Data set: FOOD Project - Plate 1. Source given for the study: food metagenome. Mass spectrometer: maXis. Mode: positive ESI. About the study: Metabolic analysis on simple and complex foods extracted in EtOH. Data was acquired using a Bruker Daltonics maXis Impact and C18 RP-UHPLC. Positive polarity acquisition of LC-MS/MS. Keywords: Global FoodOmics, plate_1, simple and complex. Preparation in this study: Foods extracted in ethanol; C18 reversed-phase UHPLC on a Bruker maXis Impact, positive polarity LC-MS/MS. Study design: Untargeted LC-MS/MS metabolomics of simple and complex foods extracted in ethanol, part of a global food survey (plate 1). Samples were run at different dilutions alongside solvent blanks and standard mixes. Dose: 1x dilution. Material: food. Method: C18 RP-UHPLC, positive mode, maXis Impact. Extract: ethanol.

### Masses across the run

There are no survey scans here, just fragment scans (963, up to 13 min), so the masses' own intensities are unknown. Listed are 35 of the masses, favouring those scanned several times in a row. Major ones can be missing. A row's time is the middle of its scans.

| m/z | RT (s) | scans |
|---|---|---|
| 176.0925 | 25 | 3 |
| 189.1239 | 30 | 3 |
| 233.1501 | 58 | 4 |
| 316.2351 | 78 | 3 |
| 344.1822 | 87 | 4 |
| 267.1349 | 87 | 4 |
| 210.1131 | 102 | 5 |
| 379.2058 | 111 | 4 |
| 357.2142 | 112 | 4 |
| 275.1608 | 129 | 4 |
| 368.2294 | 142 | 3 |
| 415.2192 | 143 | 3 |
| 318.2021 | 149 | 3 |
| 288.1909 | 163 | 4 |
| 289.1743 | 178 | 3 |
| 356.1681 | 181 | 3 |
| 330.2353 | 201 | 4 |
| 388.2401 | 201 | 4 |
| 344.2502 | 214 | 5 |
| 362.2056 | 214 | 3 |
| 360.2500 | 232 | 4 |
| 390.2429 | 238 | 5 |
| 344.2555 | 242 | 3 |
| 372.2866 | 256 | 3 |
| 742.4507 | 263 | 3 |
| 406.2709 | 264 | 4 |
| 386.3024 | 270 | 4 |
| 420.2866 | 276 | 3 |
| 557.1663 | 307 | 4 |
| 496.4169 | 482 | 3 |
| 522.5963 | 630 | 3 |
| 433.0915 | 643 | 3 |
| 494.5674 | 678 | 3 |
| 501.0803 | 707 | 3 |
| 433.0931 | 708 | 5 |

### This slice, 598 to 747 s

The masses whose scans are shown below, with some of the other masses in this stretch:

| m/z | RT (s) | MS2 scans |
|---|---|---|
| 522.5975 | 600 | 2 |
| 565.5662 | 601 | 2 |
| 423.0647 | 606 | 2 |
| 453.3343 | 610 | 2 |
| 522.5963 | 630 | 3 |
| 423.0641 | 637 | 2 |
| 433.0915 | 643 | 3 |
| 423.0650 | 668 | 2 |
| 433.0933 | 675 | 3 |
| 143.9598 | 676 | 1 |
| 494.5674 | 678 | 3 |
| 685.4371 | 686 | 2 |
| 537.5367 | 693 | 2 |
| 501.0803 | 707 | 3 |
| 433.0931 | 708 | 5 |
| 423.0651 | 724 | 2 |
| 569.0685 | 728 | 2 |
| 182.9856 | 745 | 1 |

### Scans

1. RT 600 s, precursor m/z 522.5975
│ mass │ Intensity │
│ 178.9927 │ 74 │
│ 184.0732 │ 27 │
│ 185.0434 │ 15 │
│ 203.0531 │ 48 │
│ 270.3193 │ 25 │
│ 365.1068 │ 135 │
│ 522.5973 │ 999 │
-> Ion formula probably C36H76N+. This scan alone may not settle the call.

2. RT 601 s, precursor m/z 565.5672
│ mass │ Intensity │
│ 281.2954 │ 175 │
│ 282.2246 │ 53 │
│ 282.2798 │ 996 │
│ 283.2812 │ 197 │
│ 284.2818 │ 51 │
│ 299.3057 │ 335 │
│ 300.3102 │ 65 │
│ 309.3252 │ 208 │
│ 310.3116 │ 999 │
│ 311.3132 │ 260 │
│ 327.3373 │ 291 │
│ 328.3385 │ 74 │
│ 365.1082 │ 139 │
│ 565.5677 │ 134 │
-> Likely N-[2-(hexadecanoylamino)ethyl]octadecanamide, CCCCCCCCCCCCCCCCCC(=O)NCCNC(=O)CCCCCCCCCCCCCCC or a close isomer (C36H72N2O2, [M+H]+). Likely class: Fatty Acyls.
Peak assignments: m/z 565.5677 precursor; m/z 327.3373 C20H43N2O+; m/z 310.3116 C20H40NO+; m/z 299.3057 C18H39N2O+; m/z 282.2798 C18H36NO+; m/z 281.2954 C18H37N2+

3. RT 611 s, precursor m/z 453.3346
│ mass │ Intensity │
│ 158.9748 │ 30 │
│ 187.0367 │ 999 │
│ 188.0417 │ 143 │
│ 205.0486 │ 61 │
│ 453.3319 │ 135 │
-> Ion formula probably C28H46NaO3+.
Peak assignments: m/z 453.3319 precursor; m/z 187.0367 C9H8NaO3+
Possible structures for C28H46O3 [M+Na]+ (probability): Cc1c(O)cc2c(c1C=O)OC(C)(CCCC(C)CCCC(C)CCCC(C)C)CC2, p=11%; Cc1cc(O)c(C=O)c2c1OC(C)(CCCC(C)CCCC(C)CCCC(C)C)CC2, p=10%; CC(=O)c1c(O)ccc2c1OC(C)(CCCC(C)CCCC(C)CCCC(C)C)CC2, p=6%; CC(=O)c1cc2c(cc1O)OC(C)(CCCC(C)CCCC(C)CCCC(C)C)CC2, p=4%; not listed, p=69%

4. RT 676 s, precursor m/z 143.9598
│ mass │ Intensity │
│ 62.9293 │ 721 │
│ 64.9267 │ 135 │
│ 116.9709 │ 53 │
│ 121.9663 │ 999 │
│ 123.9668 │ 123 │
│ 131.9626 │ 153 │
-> Likely inorganic or metal-containing ion.

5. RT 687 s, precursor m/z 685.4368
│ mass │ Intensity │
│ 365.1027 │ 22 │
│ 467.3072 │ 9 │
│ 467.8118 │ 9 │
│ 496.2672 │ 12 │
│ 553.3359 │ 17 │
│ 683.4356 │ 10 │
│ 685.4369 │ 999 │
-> Ion formula probably C42H63NaO4P+. This ion alone may not settle the call.

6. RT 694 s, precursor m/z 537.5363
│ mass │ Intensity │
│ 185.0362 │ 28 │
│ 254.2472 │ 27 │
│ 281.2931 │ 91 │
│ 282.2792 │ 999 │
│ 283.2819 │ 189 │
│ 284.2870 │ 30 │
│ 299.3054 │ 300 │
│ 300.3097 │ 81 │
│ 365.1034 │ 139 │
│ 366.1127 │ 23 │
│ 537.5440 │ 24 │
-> [M+H]+ of C34H68N2O2; a weak lead is N-[2-(hexadecanoylamino)ethyl]hexadecanamide, CCCCCCCCCCCCCCCC(=O)NCCNC(=O)CCCCCCCCCCCCCCC or something close to it. Likely class: Fatty Acyls. This scan alone may not settle the call.
Peak assignments: m/z 299.3054 C18H39N2O+; m/z 282.2792 C18H36NO+

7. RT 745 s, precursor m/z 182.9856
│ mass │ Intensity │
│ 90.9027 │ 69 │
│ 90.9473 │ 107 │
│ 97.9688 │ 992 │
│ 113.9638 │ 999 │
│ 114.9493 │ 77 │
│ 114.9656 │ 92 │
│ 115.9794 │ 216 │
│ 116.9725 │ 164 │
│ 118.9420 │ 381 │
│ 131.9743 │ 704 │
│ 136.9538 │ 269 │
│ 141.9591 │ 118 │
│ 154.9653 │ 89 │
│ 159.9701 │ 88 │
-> Likely inorganic or metal-containing ion.

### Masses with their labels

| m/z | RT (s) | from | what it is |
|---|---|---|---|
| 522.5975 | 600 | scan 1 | tentatively C36H76N+ |
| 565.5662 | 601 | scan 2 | likely N-[2-(hexadecanoylamino)ethyl]octadecanamide or an isomer, C36H72N2O2 [M+H]+, usually a lab contaminant |
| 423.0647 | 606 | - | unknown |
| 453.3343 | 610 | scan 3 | tentatively C28H46NaO3+ |
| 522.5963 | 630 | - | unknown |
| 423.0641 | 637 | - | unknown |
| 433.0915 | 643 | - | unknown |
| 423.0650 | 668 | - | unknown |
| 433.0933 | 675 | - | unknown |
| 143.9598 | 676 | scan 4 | probably an inorganic or metal-containing ion |
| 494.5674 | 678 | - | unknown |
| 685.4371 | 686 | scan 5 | tentatively C42H63NaO4P+ |
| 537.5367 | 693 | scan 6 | tentatively N-[2-(hexadecanoylamino)ethyl]hexadecanamide or an isomer, C34H68N2O2 [M+H]+, usually a lab contaminant |
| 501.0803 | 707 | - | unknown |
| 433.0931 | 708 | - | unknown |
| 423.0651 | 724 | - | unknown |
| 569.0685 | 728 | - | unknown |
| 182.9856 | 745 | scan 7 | probably an inorganic or metal-containing ion |